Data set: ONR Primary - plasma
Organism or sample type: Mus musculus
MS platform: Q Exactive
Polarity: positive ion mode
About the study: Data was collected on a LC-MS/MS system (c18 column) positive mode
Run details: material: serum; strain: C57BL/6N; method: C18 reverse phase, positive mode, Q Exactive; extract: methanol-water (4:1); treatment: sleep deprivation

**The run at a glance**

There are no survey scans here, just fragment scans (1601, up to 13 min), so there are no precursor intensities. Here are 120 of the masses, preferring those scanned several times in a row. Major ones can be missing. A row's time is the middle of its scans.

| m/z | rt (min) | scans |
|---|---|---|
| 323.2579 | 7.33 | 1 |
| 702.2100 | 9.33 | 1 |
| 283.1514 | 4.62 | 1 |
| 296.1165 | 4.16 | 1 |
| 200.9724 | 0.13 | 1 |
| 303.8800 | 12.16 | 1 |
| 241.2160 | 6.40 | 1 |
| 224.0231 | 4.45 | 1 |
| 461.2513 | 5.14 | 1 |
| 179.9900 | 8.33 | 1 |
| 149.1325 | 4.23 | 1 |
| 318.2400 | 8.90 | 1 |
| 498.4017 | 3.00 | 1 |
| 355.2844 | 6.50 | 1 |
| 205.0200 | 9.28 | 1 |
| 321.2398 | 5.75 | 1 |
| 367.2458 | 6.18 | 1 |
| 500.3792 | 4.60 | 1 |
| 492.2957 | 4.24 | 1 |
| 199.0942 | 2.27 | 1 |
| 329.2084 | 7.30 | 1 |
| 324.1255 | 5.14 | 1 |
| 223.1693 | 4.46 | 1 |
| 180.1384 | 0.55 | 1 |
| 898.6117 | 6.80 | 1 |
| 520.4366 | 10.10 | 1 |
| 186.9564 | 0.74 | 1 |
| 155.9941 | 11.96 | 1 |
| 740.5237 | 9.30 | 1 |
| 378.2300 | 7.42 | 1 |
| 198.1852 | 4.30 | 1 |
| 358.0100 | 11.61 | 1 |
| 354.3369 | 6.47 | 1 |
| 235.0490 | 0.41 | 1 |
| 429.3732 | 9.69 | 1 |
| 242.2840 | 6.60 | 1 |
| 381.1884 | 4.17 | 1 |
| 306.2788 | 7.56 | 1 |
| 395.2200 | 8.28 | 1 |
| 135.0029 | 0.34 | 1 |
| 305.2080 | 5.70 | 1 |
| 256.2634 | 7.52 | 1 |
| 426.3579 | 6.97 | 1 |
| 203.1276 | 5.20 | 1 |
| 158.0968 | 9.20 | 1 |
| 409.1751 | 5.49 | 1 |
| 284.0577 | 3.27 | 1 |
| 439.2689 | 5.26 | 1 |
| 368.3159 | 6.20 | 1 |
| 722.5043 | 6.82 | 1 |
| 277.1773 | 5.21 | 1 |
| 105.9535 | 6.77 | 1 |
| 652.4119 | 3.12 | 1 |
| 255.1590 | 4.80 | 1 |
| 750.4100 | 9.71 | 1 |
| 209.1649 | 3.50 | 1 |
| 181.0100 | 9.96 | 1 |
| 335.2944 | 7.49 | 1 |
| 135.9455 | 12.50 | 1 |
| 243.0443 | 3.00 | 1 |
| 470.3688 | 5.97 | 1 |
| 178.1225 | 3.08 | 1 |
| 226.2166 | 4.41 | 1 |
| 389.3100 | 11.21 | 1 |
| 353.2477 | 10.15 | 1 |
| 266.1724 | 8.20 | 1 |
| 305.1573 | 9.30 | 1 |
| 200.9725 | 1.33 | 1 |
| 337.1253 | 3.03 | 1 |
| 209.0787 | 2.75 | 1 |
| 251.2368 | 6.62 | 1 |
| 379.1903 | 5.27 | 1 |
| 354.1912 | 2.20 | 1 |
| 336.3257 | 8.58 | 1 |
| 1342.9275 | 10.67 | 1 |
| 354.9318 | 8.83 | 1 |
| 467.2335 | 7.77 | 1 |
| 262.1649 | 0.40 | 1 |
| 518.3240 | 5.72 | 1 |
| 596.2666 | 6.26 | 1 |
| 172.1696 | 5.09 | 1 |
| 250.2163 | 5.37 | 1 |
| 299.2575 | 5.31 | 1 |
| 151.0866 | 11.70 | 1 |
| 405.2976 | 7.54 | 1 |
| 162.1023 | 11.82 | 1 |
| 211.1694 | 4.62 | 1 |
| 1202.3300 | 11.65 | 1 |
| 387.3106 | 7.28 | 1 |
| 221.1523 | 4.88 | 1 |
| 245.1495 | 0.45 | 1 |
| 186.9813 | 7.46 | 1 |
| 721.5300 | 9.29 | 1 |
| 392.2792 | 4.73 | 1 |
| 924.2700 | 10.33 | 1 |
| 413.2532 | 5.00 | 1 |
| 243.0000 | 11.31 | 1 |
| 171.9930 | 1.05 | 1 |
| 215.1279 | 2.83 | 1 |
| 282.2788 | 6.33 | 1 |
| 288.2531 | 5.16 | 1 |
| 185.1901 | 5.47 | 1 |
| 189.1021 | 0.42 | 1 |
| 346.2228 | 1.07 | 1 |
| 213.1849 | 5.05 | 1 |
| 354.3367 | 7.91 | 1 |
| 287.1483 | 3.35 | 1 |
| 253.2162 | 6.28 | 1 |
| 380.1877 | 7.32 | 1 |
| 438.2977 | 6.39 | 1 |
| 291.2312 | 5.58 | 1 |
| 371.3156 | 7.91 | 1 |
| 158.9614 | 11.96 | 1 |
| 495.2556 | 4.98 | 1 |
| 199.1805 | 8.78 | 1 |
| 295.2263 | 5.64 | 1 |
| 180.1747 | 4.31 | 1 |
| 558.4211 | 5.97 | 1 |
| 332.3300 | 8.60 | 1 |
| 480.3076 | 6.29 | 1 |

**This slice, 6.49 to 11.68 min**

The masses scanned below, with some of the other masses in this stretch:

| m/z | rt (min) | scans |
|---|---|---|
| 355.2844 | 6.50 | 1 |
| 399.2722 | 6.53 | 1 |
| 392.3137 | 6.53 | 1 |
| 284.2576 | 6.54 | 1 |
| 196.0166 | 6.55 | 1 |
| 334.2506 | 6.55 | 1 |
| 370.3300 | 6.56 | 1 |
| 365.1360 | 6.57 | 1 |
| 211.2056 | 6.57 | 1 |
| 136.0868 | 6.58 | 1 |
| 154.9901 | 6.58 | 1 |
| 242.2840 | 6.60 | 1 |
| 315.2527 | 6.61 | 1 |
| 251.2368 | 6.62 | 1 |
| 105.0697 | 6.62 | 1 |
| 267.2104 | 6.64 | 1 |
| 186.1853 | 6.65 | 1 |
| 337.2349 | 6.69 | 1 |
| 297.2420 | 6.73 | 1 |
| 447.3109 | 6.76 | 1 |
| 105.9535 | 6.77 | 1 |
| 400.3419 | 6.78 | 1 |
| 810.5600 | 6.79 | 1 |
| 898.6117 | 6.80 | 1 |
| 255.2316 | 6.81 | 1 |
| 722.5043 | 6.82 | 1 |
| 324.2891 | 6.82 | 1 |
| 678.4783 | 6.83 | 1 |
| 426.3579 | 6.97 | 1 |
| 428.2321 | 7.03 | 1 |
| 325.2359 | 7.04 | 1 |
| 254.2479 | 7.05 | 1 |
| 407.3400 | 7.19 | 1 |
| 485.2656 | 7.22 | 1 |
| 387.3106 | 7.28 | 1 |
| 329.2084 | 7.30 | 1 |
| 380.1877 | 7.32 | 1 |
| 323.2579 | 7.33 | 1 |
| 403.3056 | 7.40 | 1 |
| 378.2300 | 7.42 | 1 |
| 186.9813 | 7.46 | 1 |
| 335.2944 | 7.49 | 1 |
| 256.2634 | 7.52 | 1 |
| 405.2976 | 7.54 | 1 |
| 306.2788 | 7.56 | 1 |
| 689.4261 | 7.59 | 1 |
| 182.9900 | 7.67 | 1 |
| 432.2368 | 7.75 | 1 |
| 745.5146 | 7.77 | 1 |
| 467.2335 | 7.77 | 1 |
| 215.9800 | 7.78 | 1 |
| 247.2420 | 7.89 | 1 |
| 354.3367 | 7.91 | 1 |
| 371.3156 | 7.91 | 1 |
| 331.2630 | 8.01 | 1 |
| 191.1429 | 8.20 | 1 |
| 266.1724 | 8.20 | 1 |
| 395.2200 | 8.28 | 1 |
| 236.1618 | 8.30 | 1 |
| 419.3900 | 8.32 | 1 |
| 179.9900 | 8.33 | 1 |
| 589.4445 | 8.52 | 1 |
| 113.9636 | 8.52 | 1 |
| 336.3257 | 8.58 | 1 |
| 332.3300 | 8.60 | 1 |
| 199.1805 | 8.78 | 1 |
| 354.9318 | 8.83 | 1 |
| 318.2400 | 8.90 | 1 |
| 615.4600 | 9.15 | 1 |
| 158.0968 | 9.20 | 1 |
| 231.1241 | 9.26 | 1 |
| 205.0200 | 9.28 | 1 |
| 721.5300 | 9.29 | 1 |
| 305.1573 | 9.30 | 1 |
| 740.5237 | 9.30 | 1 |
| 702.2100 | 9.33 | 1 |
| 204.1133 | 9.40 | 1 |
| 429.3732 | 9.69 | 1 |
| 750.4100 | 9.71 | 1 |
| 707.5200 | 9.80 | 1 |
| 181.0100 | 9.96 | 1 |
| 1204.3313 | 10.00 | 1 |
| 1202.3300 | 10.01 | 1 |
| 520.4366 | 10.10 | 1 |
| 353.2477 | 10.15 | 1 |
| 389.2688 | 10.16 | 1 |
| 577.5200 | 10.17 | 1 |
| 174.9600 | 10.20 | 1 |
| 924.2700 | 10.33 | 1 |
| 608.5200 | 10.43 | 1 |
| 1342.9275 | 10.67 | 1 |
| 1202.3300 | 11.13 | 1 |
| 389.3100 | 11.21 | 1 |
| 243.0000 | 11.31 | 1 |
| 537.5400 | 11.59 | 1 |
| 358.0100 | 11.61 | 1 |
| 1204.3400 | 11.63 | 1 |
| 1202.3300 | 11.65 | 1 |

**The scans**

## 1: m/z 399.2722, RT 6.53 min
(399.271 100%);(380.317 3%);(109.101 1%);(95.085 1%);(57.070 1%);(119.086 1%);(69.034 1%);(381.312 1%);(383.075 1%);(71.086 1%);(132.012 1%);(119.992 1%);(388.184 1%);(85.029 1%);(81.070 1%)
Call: Fragments with one fitting formula: 119.086 C9H11+, 109.101 C8H13+, 95.085 C7H11+, 85.029 C4H5O2+, 81.070 C6H9+, 71.086 C5H11+, 69.034 C4H5O+, 57.070 C4H9+.

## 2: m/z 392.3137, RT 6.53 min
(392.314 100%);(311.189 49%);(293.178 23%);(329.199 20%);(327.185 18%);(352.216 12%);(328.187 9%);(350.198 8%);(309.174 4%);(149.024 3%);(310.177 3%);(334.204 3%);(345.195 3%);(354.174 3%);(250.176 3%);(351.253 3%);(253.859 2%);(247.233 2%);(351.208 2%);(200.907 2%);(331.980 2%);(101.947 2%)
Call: Composition C22H43NNaO3+; not identified further. This ion alone may not settle the call. Much of the strong signal is not assigned to this ion.

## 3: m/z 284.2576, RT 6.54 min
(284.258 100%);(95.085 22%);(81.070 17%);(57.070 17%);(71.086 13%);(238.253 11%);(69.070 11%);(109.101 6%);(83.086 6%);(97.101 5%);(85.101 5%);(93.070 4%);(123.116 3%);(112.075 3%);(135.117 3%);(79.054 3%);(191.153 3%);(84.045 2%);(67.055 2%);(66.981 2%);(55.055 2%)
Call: Ion formula probably C17H34NO2+. Confidence 0.82.
Annotated peaks: m/z 55.055 C4H7+ | m/z 57.070 C4H9+ | m/z 67.055 C5H7+ | m/z 69.070 C5H9+ | m/z 71.086 C5H11+ | m/z 79.054 C6H7+ | m/z 81.070 C6H9+ | m/z 83.086 C6H11+ | m/z 84.045 C4H6NO+ | m/z 85.101 C6H13+ (C11H21NO2 lost) | m/z 93.070 C7H9+ | m/z 95.085 C7H11+ (C10H23NO2 lost) | m/z 97.101 C7H13+ (C10H21NO2 lost) | m/z 109.101 C8H13+ (C9H21NO2 lost) | m/z 112.075 C6H10NO+ (C11H24O lost) | m/z 123.116 C9H15+ (C8H19NO2 lost) | m/z 135.117 C10H15+ | m/z 238.253 C16H32N+ (CH2O2 lost) | m/z 284.258 precursor

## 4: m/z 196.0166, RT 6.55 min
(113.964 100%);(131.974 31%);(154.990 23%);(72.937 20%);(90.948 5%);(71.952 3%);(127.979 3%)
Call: Likely inorganic or metal-containing ion. Confidence 0.80.

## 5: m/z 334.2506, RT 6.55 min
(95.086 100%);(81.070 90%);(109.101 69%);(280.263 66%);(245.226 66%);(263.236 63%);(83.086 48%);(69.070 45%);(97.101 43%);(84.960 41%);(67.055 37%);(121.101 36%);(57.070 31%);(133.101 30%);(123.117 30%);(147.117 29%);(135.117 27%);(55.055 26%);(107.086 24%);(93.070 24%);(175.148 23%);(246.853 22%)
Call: Candidate ion formulas, none certain: C17H37NO3P+ 0.57. The first would be C17H36NO3P as [M+H]+. Under C17H37NO3P+: peaks explained: 175.148 C13H19+, 147.117 C11H15+, 135.117 C10H15+, 133.101 C10H13+, 123.117 C9H15+, 121.101 C9H13+, 109.101 C8H13+, 107.086 C8H11+, 97.101 C7H13+, 95.086 C7H11+, 93.070 C7H9+, 83.086 C6H11+, 81.070 C6H9+, 69.070 C5H9+, 67.055 C5H7+, 57.070 C4H9+, 55.055 C4H7+. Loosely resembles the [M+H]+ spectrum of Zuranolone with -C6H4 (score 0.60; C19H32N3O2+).

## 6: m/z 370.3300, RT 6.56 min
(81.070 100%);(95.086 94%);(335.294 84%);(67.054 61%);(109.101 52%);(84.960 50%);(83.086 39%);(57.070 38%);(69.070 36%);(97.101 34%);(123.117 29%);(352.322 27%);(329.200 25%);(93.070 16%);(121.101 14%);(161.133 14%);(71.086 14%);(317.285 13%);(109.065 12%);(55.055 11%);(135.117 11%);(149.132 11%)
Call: C22H44NO3+; most likely C22H43NO3 as [M+H]+. No structure assigned. Confidence 0.79.
Annotated peaks: m/z 55.055 C4H7+ | m/z 57.070 C4H9+ | m/z 67.054 C5H7+ | m/z 69.070 C5H9+ | m/z 71.086 C5H11+ | m/z 81.070 C6H9+ | m/z 83.086 C6H11+ | m/z 93.070 C7H9+ | m/z 95.086 C7H11+ | m/z 97.101 C7H13+ | m/z 109.065 C7H9O+ | m/z 109.101 C8H13+ | m/z 121.101 C9H13+ | m/z 123.117 C9H15+ | m/z 135.117 C10H15+ | m/z 149.132 C11H17+ | m/z 161.133 C12H17+ | m/z 317.285 C22H37O+ (2 H2O + NH3 lost) | m/z 335.294 C22H39O2+ (H2O + NH3 lost) | m/z 352.322 C22H42NO2+ (H2O lost)

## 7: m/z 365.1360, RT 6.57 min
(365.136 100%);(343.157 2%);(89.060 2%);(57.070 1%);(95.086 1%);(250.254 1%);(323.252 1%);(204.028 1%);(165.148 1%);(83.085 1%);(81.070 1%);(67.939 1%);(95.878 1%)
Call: Ion formula probably C20H22NaO5+. A better scan would help confirm this.

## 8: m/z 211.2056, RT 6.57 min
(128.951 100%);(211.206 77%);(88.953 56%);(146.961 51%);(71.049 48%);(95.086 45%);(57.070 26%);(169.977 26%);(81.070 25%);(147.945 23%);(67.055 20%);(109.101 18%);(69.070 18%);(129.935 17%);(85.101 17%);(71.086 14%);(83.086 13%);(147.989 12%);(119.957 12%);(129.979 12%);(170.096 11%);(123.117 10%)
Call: Composition C14H27O+; not identified further. A better scan would help confirm this.

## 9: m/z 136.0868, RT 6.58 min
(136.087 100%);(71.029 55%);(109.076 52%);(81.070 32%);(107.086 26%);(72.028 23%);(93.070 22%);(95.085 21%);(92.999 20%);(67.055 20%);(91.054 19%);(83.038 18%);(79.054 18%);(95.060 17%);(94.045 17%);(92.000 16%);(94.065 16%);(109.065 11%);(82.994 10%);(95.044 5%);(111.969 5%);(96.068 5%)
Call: Composition C7H10N3+; not identified further.

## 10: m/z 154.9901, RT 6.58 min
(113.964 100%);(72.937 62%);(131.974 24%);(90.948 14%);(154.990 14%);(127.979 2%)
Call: Likely inorganic or metal-containing ion. Confidence 0.80.

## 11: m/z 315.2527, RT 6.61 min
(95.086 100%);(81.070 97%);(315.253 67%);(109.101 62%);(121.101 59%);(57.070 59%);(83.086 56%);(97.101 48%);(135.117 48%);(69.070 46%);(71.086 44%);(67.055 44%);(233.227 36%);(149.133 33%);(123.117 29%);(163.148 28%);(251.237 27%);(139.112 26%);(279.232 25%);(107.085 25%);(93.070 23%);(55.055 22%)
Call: Tentatively Octadecanedioic acid, O=C(O)CCCCCCCCCCCCCCCCC(=O)O or a related isomer (C18H34O4, [M+H]+). Confidence 0.60.
Annotated peaks: m/z 55.055 C4H7+ | m/z 57.070 C4H9+ | m/z 67.055 C5H7+ | m/z 69.070 C5H9+ | m/z 71.086 C5H11+ | m/z 81.070 C6H9+ | m/z 83.086 C6H11+ | m/z 93.070 C7H9+ | m/z 95.086 C7H11+ | m/z 97.101 C7H13+ | m/z 107.085 C8H11+ | m/z 109.101 C8H13+ | m/z 121.101 C9H13+ | m/z 123.117 C9H15+ (C9H20O4 lost) | m/z 135.117 C10H15+ | m/z 139.112 C9H15O+ (C9H20O3 lost) | m/z 149.133 C11H17+ | m/z 163.148 C12H19+ | m/z 233.227 C17H29+ | m/z 251.237 C17H31O+ (CH2O2 + H2O lost) | m/z 279.232 C18H31O2+ (2 H2O lost) | m/z 315.253 precursor

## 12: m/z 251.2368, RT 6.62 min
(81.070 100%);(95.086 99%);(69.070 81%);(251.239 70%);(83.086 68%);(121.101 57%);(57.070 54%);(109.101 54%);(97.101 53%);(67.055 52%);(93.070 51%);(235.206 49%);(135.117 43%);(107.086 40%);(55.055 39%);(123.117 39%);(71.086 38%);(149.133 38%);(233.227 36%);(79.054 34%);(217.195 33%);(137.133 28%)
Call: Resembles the [M+H-H2O]+ spectrum of FA 18:1 (m/z 265.2526); the precursor differs by -CH2. Ion formula C17H31O+. The link is tentative.
Annotated peaks: m/z 55.055 C4H7+ (C13H24O lost) | m/z 57.070 C4H9+ (C13H22O lost) | m/z 67.055 C5H7+ (C12H24O lost) | m/z 69.070 C5H9+ (C12H22O lost) | m/z 71.086 C5H11+ (C12H20O lost) | m/z 79.054 C6H7+ (C11H24O lost) | m/z 81.070 C6H9+ (C11H22O lost) | m/z 83.086 C6H11+ (C11H20O lost) | m/z 93.070 C7H9+ (C10H22O lost) | m/z 95.086 C7H11+ (C10H20O lost) | m/z 97.101 C7H13+ (C10H18O lost) | m/z 107.086 C8H11+ (C9H20O lost) | m/z 109.101 C8H13+ (C9H18O lost) | m/z 121.101 C9H13+ (C8H18O lost) | m/z 123.117 C9H15+ (C8H16O lost) | m/z 135.117 C10H15+ (C7H16O lost) | m/z 137.133 C10H17+ (C7H14O lost) | m/z 149.133 C11H17+ (C6H14O lost) | m/z 233.227 C17H29+ (H2O lost) | m/z 251.239 precursor

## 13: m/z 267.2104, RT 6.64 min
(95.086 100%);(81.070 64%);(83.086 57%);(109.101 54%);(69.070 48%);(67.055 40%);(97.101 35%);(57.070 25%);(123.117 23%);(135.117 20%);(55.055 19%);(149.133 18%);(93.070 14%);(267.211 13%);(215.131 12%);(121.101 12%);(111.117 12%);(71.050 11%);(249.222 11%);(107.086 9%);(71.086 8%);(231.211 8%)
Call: Composition C20H27+; not identified further. Confidence 0.91.
Annotated peaks: m/z 55.055 C4H7+ | m/z 57.070 C4H9+ | m/z 67.055 C5H7+ | m/z 69.070 C5H9+ (C15H18 lost) | m/z 71.086 C5H11+ (C15H16 lost) | m/z 81.070 C6H9+ (C14H18 lost) | m/z 83.086 C6H11+ (C14H16 lost) | m/z 93.070 C7H9+ (C13H18 lost) | m/z 95.086 C7H11+ (C13H16 lost) | m/z 97.101 C7H13+ (C13H14 lost) | m/z 107.086 C8H11+ (C12H16 lost) | m/z 109.101 C8H13+ (C12H14 lost) | m/z 111.117 C8H15+ (C12H12 lost) | m/z 121.101 C9H13+ (C11H14 lost) | m/z 123.117 C9H15+ (C11H12 lost) | m/z 135.117 C10H15+ (C10H12 lost) | m/z 149.133 C11H17+ (C9H10 lost) | m/z 267.211 precursor

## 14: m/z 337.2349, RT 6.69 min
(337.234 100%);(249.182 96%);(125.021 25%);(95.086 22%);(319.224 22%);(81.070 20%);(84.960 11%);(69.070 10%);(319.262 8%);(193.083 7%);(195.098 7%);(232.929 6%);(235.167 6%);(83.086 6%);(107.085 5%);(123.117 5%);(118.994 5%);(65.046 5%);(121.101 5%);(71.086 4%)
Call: Elutes with scan 11, and together they fit one molecule, C18H34O4, as [M+H]+ there and [M+Na]+ here. So this ion is probably C18H34NaO4+.
Annotated peaks: m/z 69.070 C5H9+ | m/z 71.086 C5H11+ | m/z 81.070 C6H9+ | m/z 83.086 C6H11+ | m/z 95.086 C7H11+ | m/z 107.085 C8H11+ | m/z 121.101 C9H13+ | m/z 123.117 C9H15+ | m/z 125.021 C4H6NaO3+ | m/z 193.083 C9H14NaO3+ (C9H20O lost) | m/z 195.098 C9H16NaO3+ (C9H18O lost) | m/z 235.167 C13H24NaO2+ (C5H10O2 lost) | m/z 249.182 C14H26NaO2+ (C4H8O2 lost) | m/z 319.224 C18H32NaO3+ (H2O lost) | m/z 337.234 precursor

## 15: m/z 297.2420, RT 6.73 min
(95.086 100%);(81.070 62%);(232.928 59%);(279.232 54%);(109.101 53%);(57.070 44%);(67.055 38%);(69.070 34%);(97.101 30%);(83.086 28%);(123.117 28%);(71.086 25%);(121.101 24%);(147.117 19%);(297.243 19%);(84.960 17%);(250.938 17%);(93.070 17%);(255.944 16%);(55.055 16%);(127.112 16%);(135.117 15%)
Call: Composition C18H33O3+; not identified further. Confidence 1.00.
Annotated peaks: m/z 55.055 C4H7+ | m/z 57.070 C4H9+ | m/z 67.055 C5H7+ | m/z 69.070 C5H9+ | m/z 71.086 C5H11+ | m/z 81.070 C6H9+ | m/z 83.086 C6H11+ | m/z 93.070 C7H9+ | m/z 95.086 C7H11+ | m/z 97.101 C7H13+ | m/z 109.101 C8H13+ (C10H20O3 lost) | m/z 121.101 C9H13+ (C9H20O3 lost) | m/z 123.117 C9H15+ (C9H18O3 lost) | m/z 127.112 C8H15O+ (C10H18O2 lost) | m/z 135.117 C10H15+ (C8H18O3 lost) | m/z 147.117 C11H15+ | m/z 279.232 C18H31O2+ (H2O lost) | m/z 297.243 precursor

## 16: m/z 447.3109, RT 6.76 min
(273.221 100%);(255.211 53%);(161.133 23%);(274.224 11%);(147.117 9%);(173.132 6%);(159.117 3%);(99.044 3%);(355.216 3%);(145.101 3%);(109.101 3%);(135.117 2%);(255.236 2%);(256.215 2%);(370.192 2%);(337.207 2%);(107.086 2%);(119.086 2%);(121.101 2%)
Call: Composition C27H43O5+; not identified further. Confidence 1.00. Class: Steroids and steroid derivatives.
Annotated peaks: m/z 147.117 C11H15+ | m/z 161.133 C12H17+ | m/z 173.132 C13H17+ | m/z 255.211 C19H27+ (C8H16O5 lost) | m/z 273.221 C19H29O+ (C8H14O4 lost)

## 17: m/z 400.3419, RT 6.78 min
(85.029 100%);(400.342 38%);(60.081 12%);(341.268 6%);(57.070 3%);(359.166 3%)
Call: Composition C23H46NO4+; not identified further. Confidence 1.00. Class: Fatty Acyls.
Annotated peaks: m/z 60.081 C3H10N+ | m/z 85.029 C4H5O2+ | m/z 341.268 C20H37O4+ (C3H9N lost) | m/z 400.342 precursor

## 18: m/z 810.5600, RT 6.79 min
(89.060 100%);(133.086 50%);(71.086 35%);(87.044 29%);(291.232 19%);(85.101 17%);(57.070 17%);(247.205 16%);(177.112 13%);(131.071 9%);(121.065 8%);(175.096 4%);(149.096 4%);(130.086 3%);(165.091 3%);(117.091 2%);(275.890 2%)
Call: C41H80NO14+; most likely C41H76O14 as [M+NH4]+. No structure assigned. Confidence 0.93. Class: Phenol ethers.
Annotated peaks: m/z 57.070 C4H9+ | m/z 71.086 C5H11+ | m/z 85.101 C6H13+ | m/z 87.044 C4H7O2+ | m/z 89.060 C4H9O2+ | m/z 121.065 C8H9O+ | m/z 131.071 C6H11O3+ | m/z 133.086 C6H13O3+ | m/z 149.096 C10H13O+ | m/z 175.096 C8H15O4+ | m/z 177.112 C8H17O4+ | m/z 247.205 C17H27O+ | m/z 291.232 C19H31O2+
Structure candidates for C41H76O14 [M+NH4]+, most likely first: CCCCCCCCCc1ccc(OCCOCCOCCOCCOCCOCCOCCOCCOCCOCCOCCOCCOCCO)cc1 0.46 | CCCCCCC(C)(C)c1ccc(OCCOCCOCCOCCOCCOCCOCCOCCOCCOCCOCCOCCOCCO)cc1 0.07 | CCC(C)CCC(CC)c1ccc(OCCOCCOCCOCCOCCOCCOCCOCCOCCOCCOCCOCCOCCO)cc1 0.05 | CCCCCC(C)(CC)c1ccc(OCCOCCOCCOCCOCCOCCOCCOCCOCCOCCOCCOCCOCCO)cc1 0.04 | other 0.38

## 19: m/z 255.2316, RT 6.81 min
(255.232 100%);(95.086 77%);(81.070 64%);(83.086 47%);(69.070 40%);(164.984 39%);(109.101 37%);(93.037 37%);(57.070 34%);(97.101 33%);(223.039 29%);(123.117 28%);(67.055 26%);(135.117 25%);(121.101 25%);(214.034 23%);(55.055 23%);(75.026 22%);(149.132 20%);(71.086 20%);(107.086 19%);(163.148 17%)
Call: Composition C16H31O2+; not identified further. Confidence 1.00.
Annotated peaks: m/z 55.055 C4H7+ | m/z 57.070 C4H9+ (C12H22O2 lost) | m/z 67.055 C5H7+ (C11H24O2 lost) | m/z 69.070 C5H9+ (C11H22O2 lost) | m/z 71.086 C5H11+ (C11H20O2 lost) | m/z 81.070 C6H9+ (C10H22O2 lost) | m/z 83.086 C6H11+ (C10H20O2 lost) | m/z 95.086 C7H11+ (C9H20O2 lost) | m/z 97.101 C7H13+ (C9H18O2 lost) | m/z 107.086 C8H11+ | m/z 109.101 C8H13+ (C8H18O2 lost) | m/z 121.101 C9H13+ | m/z 123.117 C9H15+ (C7H16O2 lost) | m/z 135.117 C10H15+ | m/z 255.232 precursor

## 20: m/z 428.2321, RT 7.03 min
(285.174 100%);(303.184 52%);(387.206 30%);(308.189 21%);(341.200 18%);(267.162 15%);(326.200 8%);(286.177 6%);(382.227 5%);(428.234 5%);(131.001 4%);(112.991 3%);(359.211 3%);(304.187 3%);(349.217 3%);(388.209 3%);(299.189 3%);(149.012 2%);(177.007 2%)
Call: Unknown.

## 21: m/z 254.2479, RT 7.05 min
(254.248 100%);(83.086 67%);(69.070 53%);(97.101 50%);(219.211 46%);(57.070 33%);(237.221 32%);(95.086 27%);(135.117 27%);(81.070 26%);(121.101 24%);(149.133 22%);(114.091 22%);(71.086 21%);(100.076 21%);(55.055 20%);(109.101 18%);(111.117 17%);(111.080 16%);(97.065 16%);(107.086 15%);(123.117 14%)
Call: C16H32NO+; most likely C16H31NO as [M+H]+. No structure assigned. Confidence 0.75. Class: Fatty Acyls.
Annotated peaks: m/z 55.055 C4H7+ (C12H25NO lost) | m/z 57.070 C4H9+ (C12H23NO lost) | m/z 69.070 C5H9+ (C11H23NO lost) | m/z 71.086 C5H11+ (C11H21NO lost) | m/z 81.070 C6H9+ (C10H23NO lost) | m/z 83.086 C6H11+ (C10H21NO lost) | m/z 95.086 C7H11+ (C9H21NO lost) | m/z 97.065 C6H9O+ (C10H23N lost) | m/z 97.101 C7H13+ (C9H19NO lost) | m/z 100.076 C5H10NO+ (C11H22 lost) | m/z 107.086 C8H11+ | m/z 109.101 C8H13+ (C8H19NO lost) | m/z 111.080 C7H11O+ (C9H21N lost) | m/z 111.117 C8H15+ (C8H17NO lost) | m/z 114.091 C6H12NO+ (C10H20 lost) | m/z 121.101 C9H13+ | m/z 123.117 C9H15+ (C7H17NO lost) | m/z 135.117 C10H15+ | m/z 219.211 C16H27+ (H2O + NH3 lost) | m/z 237.221 C16H29O+ (NH3 lost) | m/z 254.248 precursor

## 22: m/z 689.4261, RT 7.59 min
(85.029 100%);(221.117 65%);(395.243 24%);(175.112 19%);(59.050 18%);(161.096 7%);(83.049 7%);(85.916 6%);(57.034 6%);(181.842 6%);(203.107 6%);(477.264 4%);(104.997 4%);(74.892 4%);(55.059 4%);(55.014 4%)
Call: Candidate ion formulas, none certain: C39H61O10+ 0.73. The first would be C39H60O10 as [M+H]+. Under C39H61O10+: assigned ions: 395.243 C22H35O6+, 221.117 C13H17O3+, 203.107 C13H15O2+, 175.112 C12H15O+, 161.096 C11H13O+, 85.029 C4H5O2+, 83.049 C5H7O+, 59.050 C3H7O+, 57.034 C3H5O+.

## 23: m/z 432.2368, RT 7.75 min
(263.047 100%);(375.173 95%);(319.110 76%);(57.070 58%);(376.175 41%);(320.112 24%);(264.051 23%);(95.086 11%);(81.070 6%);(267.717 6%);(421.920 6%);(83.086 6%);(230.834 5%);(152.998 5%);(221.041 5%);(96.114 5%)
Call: Fragments with one fitting formula: 95.086 C7H11+, 83.086 C6H11+, 81.070 C6H9+, 57.070 C4H9+.

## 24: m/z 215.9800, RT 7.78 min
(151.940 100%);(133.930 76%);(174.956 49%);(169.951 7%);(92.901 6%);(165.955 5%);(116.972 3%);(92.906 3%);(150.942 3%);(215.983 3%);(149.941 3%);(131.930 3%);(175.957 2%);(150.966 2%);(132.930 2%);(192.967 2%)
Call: Likely inorganic or metal-containing ion. Confidence 0.80.

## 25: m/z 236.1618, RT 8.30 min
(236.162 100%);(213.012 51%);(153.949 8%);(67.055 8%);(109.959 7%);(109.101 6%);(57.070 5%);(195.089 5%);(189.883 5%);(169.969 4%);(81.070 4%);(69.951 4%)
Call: Fragments with one fitting formula: 109.101 C8H13+, 81.070 C6H9+, 67.055 C5H7+, 57.070 C4H9+.

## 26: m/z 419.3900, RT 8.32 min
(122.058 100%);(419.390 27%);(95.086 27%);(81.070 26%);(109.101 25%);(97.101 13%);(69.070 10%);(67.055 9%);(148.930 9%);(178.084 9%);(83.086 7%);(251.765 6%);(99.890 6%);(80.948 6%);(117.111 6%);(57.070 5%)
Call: Fragments with one fitting formula: 109.101 C8H13+, 97.101 C7H13+, 95.086 C7H11+, 83.086 C6H11+, 81.070 C6H9+, 69.070 C5H9+, 67.055 C5H7+.

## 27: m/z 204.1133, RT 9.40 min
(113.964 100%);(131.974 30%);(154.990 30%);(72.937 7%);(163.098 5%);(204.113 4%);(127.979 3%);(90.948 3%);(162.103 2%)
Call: Ion formula probably C11H14N3O+. The call may need more than this one scan. Much of the strong signal is not assigned to this ion.

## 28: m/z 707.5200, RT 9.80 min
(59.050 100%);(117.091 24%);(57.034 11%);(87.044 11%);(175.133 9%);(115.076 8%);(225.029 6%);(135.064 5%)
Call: Candidate ion formulas, none certain: C40H71N2O8+ 0.62. Under C40H71N2O8+: fragment formulas: 175.133 C9H19O3+, 117.091 C6H13O2+, 115.076 C6H11O2+, 87.044 C4H7O2+, 59.050 C3H7O+, 57.034 C3H5O+.

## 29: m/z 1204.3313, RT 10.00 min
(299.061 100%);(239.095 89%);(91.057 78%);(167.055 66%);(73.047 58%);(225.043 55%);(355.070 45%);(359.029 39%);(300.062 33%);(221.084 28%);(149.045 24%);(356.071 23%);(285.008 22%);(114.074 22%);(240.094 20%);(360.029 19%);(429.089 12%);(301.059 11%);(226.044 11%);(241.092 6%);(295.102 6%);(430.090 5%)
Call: Likely siloxane background ion. Confidence 0.95.

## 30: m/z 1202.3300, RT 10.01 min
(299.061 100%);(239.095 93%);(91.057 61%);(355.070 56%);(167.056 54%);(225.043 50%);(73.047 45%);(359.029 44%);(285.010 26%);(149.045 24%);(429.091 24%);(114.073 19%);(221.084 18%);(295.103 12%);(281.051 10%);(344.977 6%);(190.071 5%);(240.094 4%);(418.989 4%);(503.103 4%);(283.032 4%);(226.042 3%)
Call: Likely siloxane background ion. Confidence 0.95.

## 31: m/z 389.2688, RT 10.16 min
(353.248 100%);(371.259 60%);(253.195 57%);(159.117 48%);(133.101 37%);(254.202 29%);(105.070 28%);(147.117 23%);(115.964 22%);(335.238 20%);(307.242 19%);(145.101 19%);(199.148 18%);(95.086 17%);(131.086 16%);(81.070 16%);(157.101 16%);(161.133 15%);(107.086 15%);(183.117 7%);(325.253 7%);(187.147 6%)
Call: C24H37O4+; most likely C24H40O6 as [M+H-2H2O]+. No structure assigned. Confidence 0.79. Class: Steroids and steroid derivatives.
Annotated peaks: m/z 81.070 C6H9+ | m/z 95.086 C7H11+ | m/z 105.070 C8H9+ | m/z 107.086 C8H11+ | m/z 131.086 C10H11+ | m/z 133.101 C10H13+ | m/z 145.101 C11H13+ | m/z 147.117 C11H15+ | m/z 157.101 C12H13+ | m/z 159.117 C12H15+ | m/z 161.133 C12H17+ | m/z 183.117 C14H15+ | m/z 187.147 C14H19+ | m/z 199.148 C15H19+ (C9H18O4 lost) | m/z 253.195 C19H25+ (C5H12O4 lost) | m/z 254.202 C19H26+• | m/z 307.242 C23H31+ | m/z 325.253 C23H33O+ (CH2O2 + H2O lost) | m/z 335.238 C24H31O+ (3 H2O lost) | m/z 353.248 C24H33O2+ (2 H2O lost) | m/z 371.259 C24H35O3+ (H2O lost)
Structure candidates, most likely first: 3beta,7alpha,12alpha-Trihydroxychol-5-en-24-oic Acid, CC(CCC(=O)O)C1CCC2C3C(O)C=C4CC(O)CCC4(C)C3CC(O)C12C as [M+H-H2O]+ 0.11 | CC(CCC(=O)O)C1CCC2C3C(O)C(O)C4CC(O)CCC4(C)C3CC(O)C12C as [M+H-2H2O]+ 0.05 | CC(CCC(=O)O)C1CCC2C3C(=O)C(O)C4CC(O)CCC4(C)C3CCC12C as [M+H-H2O]+ 0.04 | other 0.80

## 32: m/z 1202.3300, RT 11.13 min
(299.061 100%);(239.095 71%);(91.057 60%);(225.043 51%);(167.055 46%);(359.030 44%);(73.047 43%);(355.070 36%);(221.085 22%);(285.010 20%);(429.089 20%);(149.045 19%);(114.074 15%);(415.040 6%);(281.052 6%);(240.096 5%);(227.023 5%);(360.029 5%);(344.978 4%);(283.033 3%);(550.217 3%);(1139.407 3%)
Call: Likely siloxane background ion. Confidence 0.95.

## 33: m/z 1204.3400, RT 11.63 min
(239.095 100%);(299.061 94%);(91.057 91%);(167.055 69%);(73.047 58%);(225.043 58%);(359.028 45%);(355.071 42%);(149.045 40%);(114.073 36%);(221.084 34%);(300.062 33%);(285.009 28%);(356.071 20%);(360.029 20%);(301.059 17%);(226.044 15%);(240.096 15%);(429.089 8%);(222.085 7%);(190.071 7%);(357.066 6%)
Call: Likely siloxane background ion. Confidence 0.95.

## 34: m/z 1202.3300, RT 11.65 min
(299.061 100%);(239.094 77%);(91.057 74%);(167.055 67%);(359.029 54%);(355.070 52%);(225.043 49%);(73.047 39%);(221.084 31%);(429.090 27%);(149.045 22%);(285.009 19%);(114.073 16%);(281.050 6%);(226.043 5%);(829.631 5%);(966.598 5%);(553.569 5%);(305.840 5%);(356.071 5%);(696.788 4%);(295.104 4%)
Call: Likely siloxane background ion. Confidence 0.95.

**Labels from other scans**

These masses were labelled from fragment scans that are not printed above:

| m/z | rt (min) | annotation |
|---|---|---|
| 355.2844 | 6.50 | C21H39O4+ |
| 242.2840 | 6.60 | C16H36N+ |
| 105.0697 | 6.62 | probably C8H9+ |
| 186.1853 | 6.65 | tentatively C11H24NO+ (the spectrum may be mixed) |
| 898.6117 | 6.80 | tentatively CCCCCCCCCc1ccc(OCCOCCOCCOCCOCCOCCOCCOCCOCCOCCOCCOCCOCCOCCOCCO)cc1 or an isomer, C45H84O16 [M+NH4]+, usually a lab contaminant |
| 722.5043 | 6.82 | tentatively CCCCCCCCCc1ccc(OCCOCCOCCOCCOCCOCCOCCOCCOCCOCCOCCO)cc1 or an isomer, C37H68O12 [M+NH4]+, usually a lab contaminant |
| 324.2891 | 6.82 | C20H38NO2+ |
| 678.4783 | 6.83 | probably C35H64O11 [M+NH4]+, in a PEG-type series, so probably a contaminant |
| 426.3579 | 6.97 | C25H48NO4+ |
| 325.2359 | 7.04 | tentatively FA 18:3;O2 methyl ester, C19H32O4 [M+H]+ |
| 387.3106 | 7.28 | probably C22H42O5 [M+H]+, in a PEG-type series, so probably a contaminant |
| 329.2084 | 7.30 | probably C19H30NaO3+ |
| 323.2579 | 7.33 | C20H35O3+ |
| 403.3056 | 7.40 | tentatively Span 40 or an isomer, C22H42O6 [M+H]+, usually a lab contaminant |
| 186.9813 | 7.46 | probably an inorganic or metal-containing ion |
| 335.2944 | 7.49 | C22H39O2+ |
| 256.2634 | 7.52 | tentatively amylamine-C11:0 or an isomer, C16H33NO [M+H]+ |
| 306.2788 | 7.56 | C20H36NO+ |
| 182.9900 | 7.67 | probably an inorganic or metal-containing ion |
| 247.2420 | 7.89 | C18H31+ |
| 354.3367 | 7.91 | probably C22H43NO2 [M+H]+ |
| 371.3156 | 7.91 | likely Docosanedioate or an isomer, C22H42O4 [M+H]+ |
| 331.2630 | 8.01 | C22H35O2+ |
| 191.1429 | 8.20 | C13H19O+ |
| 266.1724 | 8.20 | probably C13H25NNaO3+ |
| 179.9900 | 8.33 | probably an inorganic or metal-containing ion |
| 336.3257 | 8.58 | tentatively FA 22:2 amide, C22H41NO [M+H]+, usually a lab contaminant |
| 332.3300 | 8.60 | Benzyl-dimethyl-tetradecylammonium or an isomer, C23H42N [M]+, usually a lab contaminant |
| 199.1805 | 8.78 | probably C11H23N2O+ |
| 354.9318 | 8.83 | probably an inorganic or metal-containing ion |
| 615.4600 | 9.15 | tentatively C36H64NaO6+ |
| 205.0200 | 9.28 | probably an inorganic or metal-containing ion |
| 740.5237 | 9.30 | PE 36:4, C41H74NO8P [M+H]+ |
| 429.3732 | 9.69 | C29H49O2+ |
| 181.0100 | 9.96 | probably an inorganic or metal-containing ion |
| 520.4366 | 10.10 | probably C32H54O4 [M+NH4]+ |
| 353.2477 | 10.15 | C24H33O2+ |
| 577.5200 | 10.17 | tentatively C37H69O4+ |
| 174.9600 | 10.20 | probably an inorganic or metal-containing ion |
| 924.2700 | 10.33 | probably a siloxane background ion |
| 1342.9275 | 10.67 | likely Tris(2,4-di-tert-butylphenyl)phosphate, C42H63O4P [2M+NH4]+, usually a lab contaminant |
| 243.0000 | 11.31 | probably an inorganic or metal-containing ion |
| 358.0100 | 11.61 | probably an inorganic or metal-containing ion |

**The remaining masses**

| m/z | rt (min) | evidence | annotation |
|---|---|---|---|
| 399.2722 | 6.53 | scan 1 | no label |
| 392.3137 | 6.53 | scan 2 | probably C22H43NNaO3+ (the spectrum may be mixed) |
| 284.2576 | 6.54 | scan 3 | tentatively C17H34NO2+ |
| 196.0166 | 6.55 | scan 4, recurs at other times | probably an inorganic or metal-containing ion (perhaps background, or a peak's tail) |
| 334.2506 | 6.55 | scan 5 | no label |
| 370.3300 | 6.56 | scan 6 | probably C22H43NO3 [M+H]+ |
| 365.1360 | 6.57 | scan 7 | tentatively C20H22NaO5+ |
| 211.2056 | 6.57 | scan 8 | probably C14H27O+, in a PEG-type series, so probably a contaminant |
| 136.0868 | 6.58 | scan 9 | probably C7H10N3+ |
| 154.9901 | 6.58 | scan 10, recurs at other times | probably an inorganic or metal-containing ion (perhaps background, or a peak's tail) |
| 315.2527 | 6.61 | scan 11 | tentatively Octadecanedioic acid or an isomer, C18H34O4 [M+H]+ |
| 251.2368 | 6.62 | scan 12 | C17H31O+ |
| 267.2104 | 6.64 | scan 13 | C20H27+ |
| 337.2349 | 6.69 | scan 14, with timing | probably [M+Na]+ of the molecule that gives 315.2527 (tentatively Octadecanedioic acid or an isomer) |
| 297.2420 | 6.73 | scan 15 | C18H33O3+ |
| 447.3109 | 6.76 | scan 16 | C27H43O5+ |
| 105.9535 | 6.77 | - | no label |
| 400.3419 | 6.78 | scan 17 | C23H46NO4+ |
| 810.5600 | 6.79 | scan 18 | probably C41H76O14 [M+NH4]+, in a PEG-type series, so probably a contaminant |
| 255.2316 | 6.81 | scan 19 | C16H31O2+, in a PEG-type series, so probably a contaminant |
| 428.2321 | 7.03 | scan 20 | no label |
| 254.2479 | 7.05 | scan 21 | probably C16H31NO [M+H]+ |
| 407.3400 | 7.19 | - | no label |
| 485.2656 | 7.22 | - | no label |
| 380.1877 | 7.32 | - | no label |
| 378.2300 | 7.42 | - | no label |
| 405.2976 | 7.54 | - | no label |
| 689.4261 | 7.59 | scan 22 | no label |
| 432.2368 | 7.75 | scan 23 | no label |
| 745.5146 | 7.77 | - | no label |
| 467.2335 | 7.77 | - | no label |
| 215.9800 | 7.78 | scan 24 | probably an inorganic or metal-containing ion |
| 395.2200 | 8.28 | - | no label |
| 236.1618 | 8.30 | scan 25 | no label |
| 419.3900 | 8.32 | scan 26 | no label |
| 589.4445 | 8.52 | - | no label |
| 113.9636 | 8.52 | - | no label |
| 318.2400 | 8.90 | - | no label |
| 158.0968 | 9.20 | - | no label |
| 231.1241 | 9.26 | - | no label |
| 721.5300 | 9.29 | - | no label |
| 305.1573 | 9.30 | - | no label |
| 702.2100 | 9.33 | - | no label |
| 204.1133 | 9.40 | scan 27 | tentatively C11H14N3O+ (the spectrum may be mixed) |
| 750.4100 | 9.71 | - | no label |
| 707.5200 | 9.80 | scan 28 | no label |
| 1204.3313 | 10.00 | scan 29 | probably a siloxane background ion |
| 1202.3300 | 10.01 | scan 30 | probably a siloxane background ion |
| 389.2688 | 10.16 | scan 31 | probably C24H40O6 [M+H-2H2O]+ |
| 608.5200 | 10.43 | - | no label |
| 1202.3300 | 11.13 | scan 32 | probably a siloxane background ion |
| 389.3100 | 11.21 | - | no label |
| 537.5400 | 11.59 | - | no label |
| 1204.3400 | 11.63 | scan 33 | probably a siloxane background ion |
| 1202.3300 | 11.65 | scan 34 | probably a siloxane background ion |

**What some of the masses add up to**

- At 6.61 min, 2 masses probably come from one molecule, tentatively Octadecanedioic acid or an isomer (C18H34O4): 315.2527 [M+H]+ and 337.2349 [M+Na]+.